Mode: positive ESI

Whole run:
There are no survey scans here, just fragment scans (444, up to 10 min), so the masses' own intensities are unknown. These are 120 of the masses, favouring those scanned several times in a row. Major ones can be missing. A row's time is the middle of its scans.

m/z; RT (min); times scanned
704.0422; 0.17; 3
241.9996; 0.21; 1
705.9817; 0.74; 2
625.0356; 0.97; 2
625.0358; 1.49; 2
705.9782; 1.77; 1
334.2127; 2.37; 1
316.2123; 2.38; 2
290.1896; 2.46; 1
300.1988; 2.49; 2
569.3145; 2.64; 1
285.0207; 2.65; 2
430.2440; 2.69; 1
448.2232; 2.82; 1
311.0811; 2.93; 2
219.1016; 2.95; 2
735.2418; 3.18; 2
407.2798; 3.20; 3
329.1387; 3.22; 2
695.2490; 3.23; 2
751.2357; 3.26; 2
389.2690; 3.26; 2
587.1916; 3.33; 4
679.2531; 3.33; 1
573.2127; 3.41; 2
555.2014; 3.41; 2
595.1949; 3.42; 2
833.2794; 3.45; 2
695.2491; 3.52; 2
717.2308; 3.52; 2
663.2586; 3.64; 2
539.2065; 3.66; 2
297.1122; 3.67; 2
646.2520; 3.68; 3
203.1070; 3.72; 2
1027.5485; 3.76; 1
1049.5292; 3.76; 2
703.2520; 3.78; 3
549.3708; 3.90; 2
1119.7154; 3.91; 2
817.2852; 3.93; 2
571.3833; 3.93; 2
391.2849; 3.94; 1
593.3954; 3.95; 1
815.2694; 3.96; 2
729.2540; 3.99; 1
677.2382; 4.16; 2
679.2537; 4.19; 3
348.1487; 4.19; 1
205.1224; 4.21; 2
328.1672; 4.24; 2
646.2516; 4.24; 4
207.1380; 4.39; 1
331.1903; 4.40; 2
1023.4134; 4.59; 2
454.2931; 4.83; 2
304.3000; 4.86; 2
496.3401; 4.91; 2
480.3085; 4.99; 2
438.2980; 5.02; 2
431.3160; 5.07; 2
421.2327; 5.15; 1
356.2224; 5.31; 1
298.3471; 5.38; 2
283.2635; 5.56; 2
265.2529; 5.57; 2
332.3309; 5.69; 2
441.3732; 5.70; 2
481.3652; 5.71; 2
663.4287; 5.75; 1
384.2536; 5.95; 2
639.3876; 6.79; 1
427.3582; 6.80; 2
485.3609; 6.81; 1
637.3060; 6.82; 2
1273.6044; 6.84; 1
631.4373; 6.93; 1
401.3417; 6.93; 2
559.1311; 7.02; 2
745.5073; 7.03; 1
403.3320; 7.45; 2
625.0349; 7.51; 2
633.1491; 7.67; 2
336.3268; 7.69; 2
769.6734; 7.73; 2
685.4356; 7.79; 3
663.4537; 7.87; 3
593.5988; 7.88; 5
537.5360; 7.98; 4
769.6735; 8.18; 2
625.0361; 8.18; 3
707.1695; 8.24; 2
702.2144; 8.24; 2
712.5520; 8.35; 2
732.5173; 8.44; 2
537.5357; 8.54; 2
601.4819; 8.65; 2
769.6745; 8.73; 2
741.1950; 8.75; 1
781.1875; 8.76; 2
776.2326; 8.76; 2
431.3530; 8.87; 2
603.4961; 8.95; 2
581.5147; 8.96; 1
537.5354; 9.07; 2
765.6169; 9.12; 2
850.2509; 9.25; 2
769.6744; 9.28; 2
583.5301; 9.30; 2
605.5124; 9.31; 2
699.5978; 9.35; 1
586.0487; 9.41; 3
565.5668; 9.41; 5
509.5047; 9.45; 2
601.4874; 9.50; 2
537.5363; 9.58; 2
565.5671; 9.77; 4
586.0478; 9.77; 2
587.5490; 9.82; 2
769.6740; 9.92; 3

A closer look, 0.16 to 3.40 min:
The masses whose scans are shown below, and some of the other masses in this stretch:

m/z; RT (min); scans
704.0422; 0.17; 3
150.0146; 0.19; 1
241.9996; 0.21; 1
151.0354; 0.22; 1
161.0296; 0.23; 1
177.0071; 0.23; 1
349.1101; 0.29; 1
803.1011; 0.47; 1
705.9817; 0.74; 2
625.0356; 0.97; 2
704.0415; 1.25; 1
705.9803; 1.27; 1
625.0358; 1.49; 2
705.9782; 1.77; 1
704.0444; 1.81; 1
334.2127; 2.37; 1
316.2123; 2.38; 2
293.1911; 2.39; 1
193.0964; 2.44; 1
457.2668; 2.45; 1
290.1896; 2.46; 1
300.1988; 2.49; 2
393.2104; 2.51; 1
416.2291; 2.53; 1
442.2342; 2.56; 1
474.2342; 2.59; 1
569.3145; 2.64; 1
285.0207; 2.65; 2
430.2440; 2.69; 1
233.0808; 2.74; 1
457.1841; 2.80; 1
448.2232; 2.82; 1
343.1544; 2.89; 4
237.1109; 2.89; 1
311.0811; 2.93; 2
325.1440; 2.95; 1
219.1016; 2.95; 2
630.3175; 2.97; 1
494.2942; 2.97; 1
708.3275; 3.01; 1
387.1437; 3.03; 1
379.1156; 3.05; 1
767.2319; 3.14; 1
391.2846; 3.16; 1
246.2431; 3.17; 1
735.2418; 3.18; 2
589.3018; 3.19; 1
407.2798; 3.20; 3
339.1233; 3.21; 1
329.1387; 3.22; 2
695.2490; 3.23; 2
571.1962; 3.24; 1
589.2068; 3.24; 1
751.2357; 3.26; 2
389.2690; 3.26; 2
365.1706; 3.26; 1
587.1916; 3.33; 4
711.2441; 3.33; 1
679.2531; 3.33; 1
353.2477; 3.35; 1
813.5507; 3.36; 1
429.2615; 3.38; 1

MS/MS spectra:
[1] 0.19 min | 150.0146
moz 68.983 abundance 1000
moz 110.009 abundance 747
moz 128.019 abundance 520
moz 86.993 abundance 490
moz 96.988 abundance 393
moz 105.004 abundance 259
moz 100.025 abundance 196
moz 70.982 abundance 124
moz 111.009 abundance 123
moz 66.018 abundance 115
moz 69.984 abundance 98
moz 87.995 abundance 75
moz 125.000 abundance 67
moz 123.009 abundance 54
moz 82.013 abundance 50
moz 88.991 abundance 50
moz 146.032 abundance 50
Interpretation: Likely magnesium adduct ion: MgC4H7O3Na+. Confidence 0.57.

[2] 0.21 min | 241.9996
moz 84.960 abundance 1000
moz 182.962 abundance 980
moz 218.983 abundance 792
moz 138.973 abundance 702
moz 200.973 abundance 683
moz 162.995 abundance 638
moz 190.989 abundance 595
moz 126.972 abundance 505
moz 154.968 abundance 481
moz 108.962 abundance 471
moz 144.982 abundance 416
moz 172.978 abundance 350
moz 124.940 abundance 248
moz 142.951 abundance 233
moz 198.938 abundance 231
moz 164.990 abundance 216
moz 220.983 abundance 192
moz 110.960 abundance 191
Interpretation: Likely inorganic or metal-containing ion. Confidence 0.80.

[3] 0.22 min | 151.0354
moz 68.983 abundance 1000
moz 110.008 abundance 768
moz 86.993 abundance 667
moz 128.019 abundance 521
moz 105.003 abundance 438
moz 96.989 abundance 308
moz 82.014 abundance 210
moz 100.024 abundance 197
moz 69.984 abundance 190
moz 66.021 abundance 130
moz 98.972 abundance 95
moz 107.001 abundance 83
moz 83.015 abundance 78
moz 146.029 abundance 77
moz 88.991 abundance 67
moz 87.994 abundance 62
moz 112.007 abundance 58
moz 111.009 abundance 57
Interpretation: Likely magnesium adduct ion: MgC5H7N2O2+. Confidence 0.53.

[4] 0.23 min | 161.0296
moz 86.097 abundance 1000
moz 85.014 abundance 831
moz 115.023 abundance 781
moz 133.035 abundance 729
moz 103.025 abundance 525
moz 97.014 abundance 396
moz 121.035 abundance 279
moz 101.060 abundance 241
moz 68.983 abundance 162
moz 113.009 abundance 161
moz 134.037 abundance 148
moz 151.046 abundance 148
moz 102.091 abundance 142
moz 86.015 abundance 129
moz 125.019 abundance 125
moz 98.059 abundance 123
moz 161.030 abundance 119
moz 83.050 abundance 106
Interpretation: Losses from the precursor: CO to 133.035, CH2O2 to 115.023, CH2O2 + H2O to 97.014. No confident formula. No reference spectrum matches.

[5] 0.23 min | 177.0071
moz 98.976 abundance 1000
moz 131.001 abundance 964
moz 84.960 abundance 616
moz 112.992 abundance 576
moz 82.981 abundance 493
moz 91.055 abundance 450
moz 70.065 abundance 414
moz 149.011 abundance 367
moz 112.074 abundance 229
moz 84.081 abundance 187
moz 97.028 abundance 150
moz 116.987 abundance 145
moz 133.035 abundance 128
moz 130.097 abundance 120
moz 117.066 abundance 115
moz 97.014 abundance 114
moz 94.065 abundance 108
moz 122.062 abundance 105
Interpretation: Losses from the precursor: CO to 149.011, CH2O2 to 131.001, C2H4O2 to 116.987, CH2O2 + H2O to 112.992. No confident formula. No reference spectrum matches.

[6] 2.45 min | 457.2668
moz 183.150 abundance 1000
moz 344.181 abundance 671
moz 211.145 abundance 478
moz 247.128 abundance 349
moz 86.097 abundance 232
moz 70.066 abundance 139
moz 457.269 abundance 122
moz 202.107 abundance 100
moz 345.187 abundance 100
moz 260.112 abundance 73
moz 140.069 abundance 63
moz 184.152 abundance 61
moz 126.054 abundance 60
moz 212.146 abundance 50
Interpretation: C21H37N4O7+; most likely C21H36N4O7 as [M+H]+. No structure assigned. Confidence 0.99.
Annotated peaks:
- m/z 457.269 C21H37N4O7+ (precursor)
- m/z 344.181 C15H26N3O6+
- m/z 260.112 C11H18NO6+
- m/z 247.128 C10H19N2O5+
- m/z 211.145 C11H19N2O2+
- m/z 202.107 C9H16NO4+
- m/z 86.097 C5H12N+
- m/z 70.066 C4H8N+

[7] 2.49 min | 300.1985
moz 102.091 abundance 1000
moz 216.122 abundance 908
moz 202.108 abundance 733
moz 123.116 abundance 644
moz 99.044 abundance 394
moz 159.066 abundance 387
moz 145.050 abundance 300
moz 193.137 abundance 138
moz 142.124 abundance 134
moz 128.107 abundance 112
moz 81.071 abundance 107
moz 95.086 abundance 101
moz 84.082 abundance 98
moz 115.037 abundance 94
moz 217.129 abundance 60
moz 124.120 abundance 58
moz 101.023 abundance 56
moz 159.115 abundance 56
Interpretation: Likely magnesium adduct ion: MgC12H31NO4Na+. Confidence 0.56.

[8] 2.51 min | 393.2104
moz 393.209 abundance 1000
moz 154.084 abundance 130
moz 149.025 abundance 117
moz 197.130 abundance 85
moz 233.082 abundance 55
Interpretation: Best ion formula, uncertain: C16H34NaO9+. Another ion of the same compound would help confirm this.

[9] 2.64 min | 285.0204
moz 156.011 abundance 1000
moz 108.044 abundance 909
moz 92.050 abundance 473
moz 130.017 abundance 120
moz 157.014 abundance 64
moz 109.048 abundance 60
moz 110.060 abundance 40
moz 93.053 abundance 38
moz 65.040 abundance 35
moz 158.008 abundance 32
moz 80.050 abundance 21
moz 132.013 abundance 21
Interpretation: Neutral formula C10H9ClN4O2S ([M+H]+); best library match Sulfachloropyridazine, SMILES Nc1ccc(S(=O)(=O)Nc2ccc(Cl)nn2)cc1. Isomers are not excluded. (Benzenoids / Benzene and substituted derivatives).
Annotated peaks:
- m/z 156.011 C6H6NO2S+
- m/z 130.017 C4H5ClN3+
- m/z 110.060 C6H8NO+
- m/z 108.044 C6H6NO+
- m/z 92.050 C6H6N+
- m/z 80.050 C5H6N+

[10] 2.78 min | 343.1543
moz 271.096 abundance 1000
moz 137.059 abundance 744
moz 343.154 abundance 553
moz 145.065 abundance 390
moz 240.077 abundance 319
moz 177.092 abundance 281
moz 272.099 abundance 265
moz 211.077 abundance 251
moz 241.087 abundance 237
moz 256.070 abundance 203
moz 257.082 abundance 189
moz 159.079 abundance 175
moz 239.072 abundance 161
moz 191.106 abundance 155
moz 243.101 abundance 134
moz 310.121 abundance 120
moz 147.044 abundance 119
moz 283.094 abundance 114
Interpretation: Composition C20H23O5+; not identified further. Confidence 0.99.
Annotated peaks:
- m/z 343.154 C20H23O5+ (precursor)
- m/z 310.121 C19H18O4+•
- m/z 271.096 C16H15O4+ (loss of C4H8O)
- m/z 243.101 C15H15O3+
- m/z 191.106 C12H15O2+
- m/z 177.092 C11H13O2+
- m/z 147.044 C9H7O2+
- m/z 145.065 C10H9O+
- m/z 137.059 C8H9O2+

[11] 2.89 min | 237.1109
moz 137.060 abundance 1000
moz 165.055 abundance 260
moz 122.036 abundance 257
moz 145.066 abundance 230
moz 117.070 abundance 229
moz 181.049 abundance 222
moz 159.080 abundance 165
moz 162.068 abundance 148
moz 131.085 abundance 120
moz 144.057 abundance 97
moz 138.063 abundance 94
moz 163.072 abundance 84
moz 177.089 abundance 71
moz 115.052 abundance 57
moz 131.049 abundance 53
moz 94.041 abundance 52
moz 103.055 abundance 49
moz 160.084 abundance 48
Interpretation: C13H17O4+; most likely C13H16O4 as [M+H]+. No structure assigned. Confidence 0.80.
Annotated peaks:
- m/z 181.049 C9H9O4+ (loss of C4H8)
- m/z 165.055 C9H9O3+ (loss of C4H8O)
- m/z 162.068 C10H10O2+•
- m/z 159.080 C11H11O+ (loss of C2H6O3)
- m/z 137.060 C8H9O2+
- m/z 131.085 C10H11+
- m/z 131.049 C9H7O+
- m/z 122.036 C7H6O2+•
- m/z 117.070 C9H9+
- m/z 103.055 C8H7+

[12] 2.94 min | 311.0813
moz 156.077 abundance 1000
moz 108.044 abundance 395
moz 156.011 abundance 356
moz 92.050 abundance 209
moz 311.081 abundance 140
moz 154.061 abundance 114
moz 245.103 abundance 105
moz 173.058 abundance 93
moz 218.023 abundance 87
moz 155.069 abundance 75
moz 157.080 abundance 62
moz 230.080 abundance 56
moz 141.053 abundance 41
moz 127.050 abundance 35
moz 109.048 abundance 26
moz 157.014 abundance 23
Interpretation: [M+H]+ of C12H14N4O4S, probably Sulfadimethoxine, COc1cc(NS(=O)(=O)c2ccc(N)cc2)nc(OC)n1. Confidence 0.79. Class: Benzene and substituted derivatives.
Candidates for C12H14N4O4S [M+H]+, with the chance of each:
- Sulfadimethoxine, COc1cc(NS(=O)(=O)c2ccc(N)cc2)nc(OC)n1, p=79%
- sulphamoprine, COc1cc(OC)nc(NS(=O)(=O)c2ccc(N)cc2)n1, p=9%
- Sulfadoxine, COc1ncnc(NS(=O)(=O)c2ccc(N)cc2)c1OC, p=5%
- not listed, p=7%
Annotated peaks:
- m/z 311.081 C12H15N4O4S+ (precursor)
- m/z 245.103 C12H13N4O2+ (loss of H2O2S)
- m/z 218.023 C6H8N3O4S+ (loss of C6H7N)
- m/z 156.077 C6H10N3O2+
- m/z 156.011 C6H6NO2S+
- m/z 154.061 C6H8N3O2+
- m/z 108.044 C6H6NO+
- m/z 92.050 C6H6N+

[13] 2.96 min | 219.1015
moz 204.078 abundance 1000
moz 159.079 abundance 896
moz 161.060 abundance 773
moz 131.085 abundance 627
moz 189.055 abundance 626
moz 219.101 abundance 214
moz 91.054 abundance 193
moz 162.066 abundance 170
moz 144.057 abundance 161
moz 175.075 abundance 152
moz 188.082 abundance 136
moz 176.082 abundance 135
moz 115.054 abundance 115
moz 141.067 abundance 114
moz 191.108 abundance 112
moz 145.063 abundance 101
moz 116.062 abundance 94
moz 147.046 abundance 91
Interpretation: Composition C13H15O3+; not identified further. Confidence 0.99.
Annotated peaks:
- m/z 219.101 C13H15O3+ (precursor)
- m/z 204.078 C12H12O3+•
- m/z 191.108 C12H15O2+ (loss of CO)
- m/z 189.055 C11H9O3+ (loss of C2H6)
- m/z 188.082 C12H12O2+•
- m/z 176.082 C11H12O2+•
- m/z 175.075 C11H11O2+ (loss of C2H4O)
- m/z 161.060 C10H9O2+ (loss of C3H6O)
- m/z 144.057 C10H8O+•
- m/z 131.085 C10H11+ (loss of C3H4O3)
- m/z 115.054 C9H7+
- m/z 91.054 C7H7+

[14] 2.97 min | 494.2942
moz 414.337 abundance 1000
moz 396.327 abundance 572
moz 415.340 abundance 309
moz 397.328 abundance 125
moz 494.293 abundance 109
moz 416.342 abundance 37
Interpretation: C27H44NO5S+; most likely C27H43NO5S as [M+H]+. No structure assigned. Confidence 0.81.
Annotated peaks:
- m/z 494.293 C27H44NO5S+ (precursor)
- m/z 414.337 C27H44NO2+ (loss of SO3)
- m/z 396.327 C27H42NO+ (loss of H2O4S)

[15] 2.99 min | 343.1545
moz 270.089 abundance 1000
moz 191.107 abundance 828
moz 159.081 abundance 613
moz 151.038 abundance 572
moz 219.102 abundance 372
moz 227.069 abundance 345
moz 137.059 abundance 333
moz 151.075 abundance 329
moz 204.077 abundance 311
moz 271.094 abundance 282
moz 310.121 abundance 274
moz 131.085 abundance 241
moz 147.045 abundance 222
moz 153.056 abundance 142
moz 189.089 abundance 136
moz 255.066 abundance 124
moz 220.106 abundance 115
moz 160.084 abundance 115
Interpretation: Composition C20H23O5+; not identified further. Confidence 1.00.
Annotated peaks:
- m/z 310.121 C19H18O4+•
- m/z 270.089 C16H14O4+•
- m/z 219.102 C13H15O3+
- m/z 204.077 C12H12O3+•
- m/z 191.107 C12H15O2+
- m/z 159.081 C11H11O+
- m/z 151.075 C9H11O2+
- m/z 151.038 C8H7O3+
- m/z 147.045 C9H7O2+
- m/z 137.059 C8H9O2+
- m/z 131.085 C10H11+

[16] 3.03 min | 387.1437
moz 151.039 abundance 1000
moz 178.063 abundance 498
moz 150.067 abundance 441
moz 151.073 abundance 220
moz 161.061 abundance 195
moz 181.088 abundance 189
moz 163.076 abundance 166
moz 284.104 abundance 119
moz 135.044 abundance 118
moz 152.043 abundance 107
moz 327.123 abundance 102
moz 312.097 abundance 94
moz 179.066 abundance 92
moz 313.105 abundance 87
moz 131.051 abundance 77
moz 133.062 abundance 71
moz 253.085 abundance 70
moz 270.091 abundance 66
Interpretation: Best ion formula, uncertain: C21H23O7+. Confidence 0.69.
Annotated peaks:
- m/z 327.123 C19H19O5+ (loss of C2H4O2)
- m/z 284.104 C17H16O4+•
- m/z 253.085 C16H13O3+
- m/z 178.063 C10H10O3+•
- m/z 163.076 C10H11O2+
- m/z 161.061 C10H9O2+
- m/z 151.039 C8H7O3+
- m/z 150.067 C9H10O2+•
- m/z 135.044 C8H7O2+

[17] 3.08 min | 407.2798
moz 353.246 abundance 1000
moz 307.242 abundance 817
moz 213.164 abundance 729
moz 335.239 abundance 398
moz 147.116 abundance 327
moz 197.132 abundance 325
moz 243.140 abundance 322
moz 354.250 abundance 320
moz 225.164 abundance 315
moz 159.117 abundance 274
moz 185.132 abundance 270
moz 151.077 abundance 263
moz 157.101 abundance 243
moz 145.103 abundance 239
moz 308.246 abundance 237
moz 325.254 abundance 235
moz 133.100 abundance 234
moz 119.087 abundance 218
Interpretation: [M+H]+ of C24H38O5, probably 3-alpha-7-beta-12-keto, CC(CCC(=O)O)C1CCC2C3C(O)CC4CC(O)CCC4(C)C3CC(=O)C12C.

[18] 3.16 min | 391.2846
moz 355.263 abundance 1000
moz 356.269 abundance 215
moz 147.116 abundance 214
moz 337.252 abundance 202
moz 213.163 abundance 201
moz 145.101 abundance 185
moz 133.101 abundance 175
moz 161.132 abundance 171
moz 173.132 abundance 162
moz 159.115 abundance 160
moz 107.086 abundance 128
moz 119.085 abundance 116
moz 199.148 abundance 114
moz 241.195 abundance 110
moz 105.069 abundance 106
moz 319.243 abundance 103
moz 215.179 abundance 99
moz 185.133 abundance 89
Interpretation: Neutral formula C24H40O5 ([M+H-H2O]+); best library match cholic acid, SMILES CC12CCC(O)CC1CC(O)C1C2CC(O)C2(C)C(C(C)CCC(=O)O)CCC12. Isomers are not excluded. Class: Lipids and lipid-like molecules > Steroids and steroid derivatives.
Annotated peaks:
- m/z 355.263 C24H35O2+ (loss of 2 H2O)
- m/z 337.252 C24H33O+ (loss of 3 H2O)
- m/z 319.243 C24H31+
- m/z 241.195 C18H25+
- m/z 215.179 C16H23+
- m/z 199.148 C15H19+
- m/z 185.133 C14H17+
- m/z 173.132 C13H17+
- m/z 161.132 C12H17+
- m/z 147.116 C11H15+
- m/z 145.101 C11H13+
- m/z 133.101 C10H13+
- m/z 119.085 C9H11+
- m/z 107.086 C8H11+
- m/z 105.069 C8H9+

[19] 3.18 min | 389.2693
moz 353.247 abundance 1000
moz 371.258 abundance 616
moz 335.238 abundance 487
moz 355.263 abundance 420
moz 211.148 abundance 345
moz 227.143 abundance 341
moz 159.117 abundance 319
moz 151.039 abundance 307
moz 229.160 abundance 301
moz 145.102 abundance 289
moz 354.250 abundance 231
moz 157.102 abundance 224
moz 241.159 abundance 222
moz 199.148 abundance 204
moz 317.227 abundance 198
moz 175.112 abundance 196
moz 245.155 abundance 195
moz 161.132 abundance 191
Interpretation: Composition C24H37O4+; not identified further. Confidence 1.00. Class: Steroids and steroid derivatives.
Annotated peaks:
- m/z 371.258 C24H35O3+ (loss of H2O)
- m/z 353.247 C24H33O2+ (loss of 2 H2O)
- m/z 335.238 C24H31O+ (loss of 3 H2O)
- m/z 317.227 C24H29+
- m/z 241.159 C17H21O+
- m/z 227.143 C16H19O+
- m/z 211.148 C16H19+
- m/z 199.148 C15H19+
- m/z 175.112 C12H15O+
- m/z 161.132 C12H17+
- m/z 159.117 C12H15+
- m/z 157.102 C12H13+
- m/z 151.039 C8H7O3+
- m/z 145.102 C11H13+

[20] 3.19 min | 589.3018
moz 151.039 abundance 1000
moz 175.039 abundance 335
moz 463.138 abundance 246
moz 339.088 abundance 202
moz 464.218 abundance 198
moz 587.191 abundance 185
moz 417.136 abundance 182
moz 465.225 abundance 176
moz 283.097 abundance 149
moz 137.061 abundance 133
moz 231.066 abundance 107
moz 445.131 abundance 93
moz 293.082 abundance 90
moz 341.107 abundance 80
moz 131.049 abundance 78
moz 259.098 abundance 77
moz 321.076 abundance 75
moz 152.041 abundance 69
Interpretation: C33H41N4O6+; most likely C33H40N4O6 as [M+H]+. No structure assigned. Confidence 0.82. Class: Tetrapyrroles and derivatives. This scan alone may not settle the call.
Candidates for C33H40N4O6 [M+H]+, with the chance of each:
- C=CC1=C(C)C(CC2=NC(=Cc3[nH]c(CC4NC(=O)C(C)=C4CC)c(C)c3CCC(=O)O)C(CCC(=O)O)=C2C)NC1=O, p=39%
- not listed, p=61%
Annotated peaks:
- m/z 465.225 C26H31N3O5+•
- m/z 464.218 C26H30N3O5+
- m/z 339.088 C22H13NO3+•
- m/z 259.098 C16H11N4+
- m/z 175.039 C10H7O3+
- m/z 151.039 C8H7O3+
- m/z 131.049 C9H7O+

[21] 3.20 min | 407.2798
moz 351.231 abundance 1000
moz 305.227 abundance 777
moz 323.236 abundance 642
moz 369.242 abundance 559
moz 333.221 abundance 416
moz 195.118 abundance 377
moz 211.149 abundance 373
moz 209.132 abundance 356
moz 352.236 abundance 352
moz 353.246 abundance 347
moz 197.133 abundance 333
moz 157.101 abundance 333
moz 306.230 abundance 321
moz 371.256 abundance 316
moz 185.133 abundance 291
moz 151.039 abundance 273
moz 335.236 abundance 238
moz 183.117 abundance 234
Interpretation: Composition C24H39O5+; not identified further.

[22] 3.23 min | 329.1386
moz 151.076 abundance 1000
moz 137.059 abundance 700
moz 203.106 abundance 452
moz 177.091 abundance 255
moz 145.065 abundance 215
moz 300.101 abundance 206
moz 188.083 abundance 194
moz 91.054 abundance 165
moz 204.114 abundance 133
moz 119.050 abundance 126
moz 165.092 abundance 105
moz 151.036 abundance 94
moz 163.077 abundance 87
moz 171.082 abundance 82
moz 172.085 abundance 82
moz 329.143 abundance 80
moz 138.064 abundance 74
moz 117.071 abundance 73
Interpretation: Composition C19H21O5+; not identified further. Confidence 0.99.
Annotated peaks:
- m/z 203.106 C13H15O2+
- m/z 188.083 C12H12O2+•
- m/z 177.091 C11H13O2+
- m/z 151.076 C9H11O2+
- m/z 145.065 C10H9O+
- m/z 137.059 C8H9O2+
- m/z 117.071 C9H9+
- m/z 91.054 C7H7+

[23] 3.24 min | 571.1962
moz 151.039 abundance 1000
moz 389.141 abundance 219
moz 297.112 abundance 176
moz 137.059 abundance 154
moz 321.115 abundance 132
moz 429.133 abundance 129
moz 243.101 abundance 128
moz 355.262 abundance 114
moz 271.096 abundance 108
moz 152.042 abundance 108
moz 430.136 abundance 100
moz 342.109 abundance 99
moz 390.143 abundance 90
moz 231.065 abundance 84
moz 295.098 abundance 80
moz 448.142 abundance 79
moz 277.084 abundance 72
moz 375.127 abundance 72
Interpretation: Best ion formula, uncertain: C33H31O9+. Confidence 0.67.
Annotated peaks:
- m/z 429.133 C26H21O6+
- m/z 297.112 C18H17O4+
- m/z 271.096 C16H15O4+
- m/z 231.065 C13H11O4+
- m/z 151.039 C8H7O3+
- m/z 137.059 C8H9O2+

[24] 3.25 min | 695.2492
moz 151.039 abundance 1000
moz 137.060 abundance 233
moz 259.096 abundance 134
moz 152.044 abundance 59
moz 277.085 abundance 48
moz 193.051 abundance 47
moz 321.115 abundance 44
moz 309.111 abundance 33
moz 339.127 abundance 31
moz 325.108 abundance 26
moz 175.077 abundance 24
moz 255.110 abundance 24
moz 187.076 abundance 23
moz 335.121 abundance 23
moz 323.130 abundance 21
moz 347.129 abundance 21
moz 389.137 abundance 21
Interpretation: Best ion formula, uncertain: C40H39O11+. This scan alone may not settle the call. Confidence 0.75.
Annotated peaks:
- m/z 277.085 C18H13O3+
- m/z 193.051 C10H9O4+
- m/z 151.039 C8H7O3+
- m/z 137.060 C8H9O2+

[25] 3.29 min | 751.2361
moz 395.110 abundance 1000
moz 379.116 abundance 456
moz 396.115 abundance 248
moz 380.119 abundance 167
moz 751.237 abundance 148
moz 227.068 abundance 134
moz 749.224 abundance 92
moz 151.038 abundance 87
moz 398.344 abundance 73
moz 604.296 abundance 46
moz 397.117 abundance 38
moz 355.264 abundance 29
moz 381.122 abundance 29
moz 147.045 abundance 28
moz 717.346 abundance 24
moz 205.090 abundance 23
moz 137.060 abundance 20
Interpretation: Best ion formula, uncertain: C40H40NaO13+. Another ion of the same compound would help confirm this. Confidence 0.66.
Annotated peaks:
- m/z 751.237 C40H40NaO13+ (precursor)
- m/z 395.110 C20H20NaO7+
- m/z 379.116 C20H20NaO6+
- m/z 227.068 C12H12NaO3+
- m/z 151.038 C6H8NaO3+

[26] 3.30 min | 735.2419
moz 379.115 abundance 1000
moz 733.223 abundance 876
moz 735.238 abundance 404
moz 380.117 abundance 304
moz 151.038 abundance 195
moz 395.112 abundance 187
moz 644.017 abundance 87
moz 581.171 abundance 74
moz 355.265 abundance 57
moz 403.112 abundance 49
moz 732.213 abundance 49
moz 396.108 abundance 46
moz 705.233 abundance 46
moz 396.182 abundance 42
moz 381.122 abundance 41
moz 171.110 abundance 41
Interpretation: C35H41BrFN8O4+ fits the precursor's mass; [M+H]+ of C35H40BrFN8O4. Structure not assigned.
Annotated peaks:
- m/z 735.238 C35H41BrFN8O4+ (precursor)
- m/z 705.233 C34H39BrFN8O3+ (loss of CH2O)
- m/z 396.182 C24H22N5O+

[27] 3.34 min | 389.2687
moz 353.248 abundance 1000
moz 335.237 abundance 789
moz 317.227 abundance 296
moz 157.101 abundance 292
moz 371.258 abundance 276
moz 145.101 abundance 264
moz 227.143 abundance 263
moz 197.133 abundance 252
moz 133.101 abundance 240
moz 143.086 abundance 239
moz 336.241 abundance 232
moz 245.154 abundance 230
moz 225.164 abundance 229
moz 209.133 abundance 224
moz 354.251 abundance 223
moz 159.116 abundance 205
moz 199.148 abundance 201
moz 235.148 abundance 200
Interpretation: Composition C24H37O4+; not identified further. Confidence 1.00. Class: Steroids and steroid derivatives.
Annotated peaks:
- m/z 371.258 C24H35O3+ (loss of H2O)
- m/z 353.248 C24H33O2+ (loss of 2 H2O)
- m/z 335.237 C24H31O+ (loss of 3 H2O)
- m/z 317.227 C24H29+
- m/z 245.154 C16H21O2+
- m/z 227.143 C16H19O+
- m/z 225.164 C17H21+
- m/z 209.133 C16H17+
- m/z 199.148 C15H19+
- m/z 197.133 C15H17+
- m/z 159.116 C12H15+
- m/z 157.101 C12H13+
- m/z 145.101 C11H13+
- m/z 143.086 C11H11+
- m/z 133.101 C10H13+

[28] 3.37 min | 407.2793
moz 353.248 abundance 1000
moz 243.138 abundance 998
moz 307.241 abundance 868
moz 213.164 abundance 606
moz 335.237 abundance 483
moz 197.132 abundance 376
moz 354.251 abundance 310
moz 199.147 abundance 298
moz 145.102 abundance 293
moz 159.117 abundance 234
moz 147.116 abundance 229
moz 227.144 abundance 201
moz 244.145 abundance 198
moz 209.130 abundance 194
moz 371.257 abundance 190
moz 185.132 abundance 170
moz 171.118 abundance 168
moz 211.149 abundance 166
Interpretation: [M+H]+ of C24H38O5, probably 3-alpha-7-beta-12-keto, CC(CCC(=O)O)C1CCC2C3C(O)CC4CC(O)CCC4(C)C3CC(=O)C12C. Confidence 0.79. Class: Steroids and steroid derivatives.
Candidates for C24H38O5 [M+H]+, with the chance of each:
- 3-alpha-7-beta-12-keto, CC(CCC(=O)O)C1CCC2C3C(O)CC4CC(O)CCC4(C)C3CC(=O)C12C, p=79%
- CC(CCC(=O)O)C1CC(=O)C2C3CCC4CC(O)CCC4(C)C3CC(O)C12C, p=3%
- not listed, p=18%
Annotated peaks:
- m/z 371.257 C24H35O3+ (loss of 2 H2O)
- m/z 353.248 C24H33O2+ (loss of 3 H2O)
- m/z 335.237 C24H31O+
- m/z 307.241 C23H31+
- m/z 213.164 C16H21+
- m/z 211.149 C16H19+
- m/z 197.132 C15H17+
- m/z 185.132 C14H17+
- m/z 171.118 C13H15+
- m/z 159.117 C12H15+
- m/z 147.116 C11H15+
- m/z 145.102 C11H13+

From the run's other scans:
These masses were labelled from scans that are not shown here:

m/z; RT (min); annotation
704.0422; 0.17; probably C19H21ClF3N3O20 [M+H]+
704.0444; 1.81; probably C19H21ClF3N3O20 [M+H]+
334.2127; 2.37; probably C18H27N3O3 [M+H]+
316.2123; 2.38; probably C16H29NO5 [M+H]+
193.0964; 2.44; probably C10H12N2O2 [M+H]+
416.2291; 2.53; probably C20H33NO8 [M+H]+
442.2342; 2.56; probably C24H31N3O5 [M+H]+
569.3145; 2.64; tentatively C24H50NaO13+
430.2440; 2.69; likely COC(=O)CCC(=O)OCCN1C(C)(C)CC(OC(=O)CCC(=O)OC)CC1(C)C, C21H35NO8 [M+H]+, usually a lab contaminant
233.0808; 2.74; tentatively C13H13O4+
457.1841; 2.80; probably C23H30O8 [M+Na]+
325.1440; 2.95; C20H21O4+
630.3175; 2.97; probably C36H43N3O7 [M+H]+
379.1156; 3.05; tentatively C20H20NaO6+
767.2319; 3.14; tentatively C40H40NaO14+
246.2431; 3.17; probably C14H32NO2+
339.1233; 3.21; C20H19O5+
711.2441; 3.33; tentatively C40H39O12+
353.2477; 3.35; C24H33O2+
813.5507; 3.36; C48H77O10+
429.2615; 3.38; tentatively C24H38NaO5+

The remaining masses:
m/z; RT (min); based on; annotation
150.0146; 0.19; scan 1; probably a magnesium adduct ion
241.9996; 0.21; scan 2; probably an inorganic or metal-containing ion
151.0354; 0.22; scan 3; probably a magnesium adduct ion
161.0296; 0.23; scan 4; unknown
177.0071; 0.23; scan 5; unknown
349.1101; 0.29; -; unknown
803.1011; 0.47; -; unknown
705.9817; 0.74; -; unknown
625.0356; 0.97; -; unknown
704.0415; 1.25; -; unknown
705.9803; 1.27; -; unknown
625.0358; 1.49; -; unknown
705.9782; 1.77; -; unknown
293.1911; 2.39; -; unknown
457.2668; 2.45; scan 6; probably C21H36N4O7 [M+H]+
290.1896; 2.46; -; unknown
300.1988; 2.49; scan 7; probably a magnesium adduct ion
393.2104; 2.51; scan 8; tentatively C16H34NaO9+
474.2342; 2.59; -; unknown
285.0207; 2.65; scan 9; putatively Sulfachloropyridazine, C10H9ClN4O2S [M+H]+, often an added standard
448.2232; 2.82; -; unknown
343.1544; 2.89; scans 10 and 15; C20H23O5+
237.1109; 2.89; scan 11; probably C13H16O4 [M+H]+
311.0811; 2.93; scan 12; likely Sulfadimethoxine, C12H14N4O4S [M+H]+, often an added standard
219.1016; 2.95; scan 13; C13H15O3+
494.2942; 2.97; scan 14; probably C27H43NO5S [M+H]+
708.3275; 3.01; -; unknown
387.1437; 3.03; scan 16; tentatively C21H23O7+
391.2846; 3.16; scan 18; putatively cholic acid, C24H40O5 [M+H-H2O]+
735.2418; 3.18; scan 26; probably C35H40BrFN8O4 [M+H]+
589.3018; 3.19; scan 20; probably C33H40N4O6 [M+H]+
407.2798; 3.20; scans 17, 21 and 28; likely 3-alpha-7-beta-12-keto, C24H38O5 [M+H]+
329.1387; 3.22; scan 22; C19H21O5+
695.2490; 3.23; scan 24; tentatively C40H39O11+
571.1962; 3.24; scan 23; tentatively C33H31O9+
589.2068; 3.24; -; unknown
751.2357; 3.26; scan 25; tentatively C40H40NaO13+
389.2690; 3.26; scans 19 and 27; C24H37O4+
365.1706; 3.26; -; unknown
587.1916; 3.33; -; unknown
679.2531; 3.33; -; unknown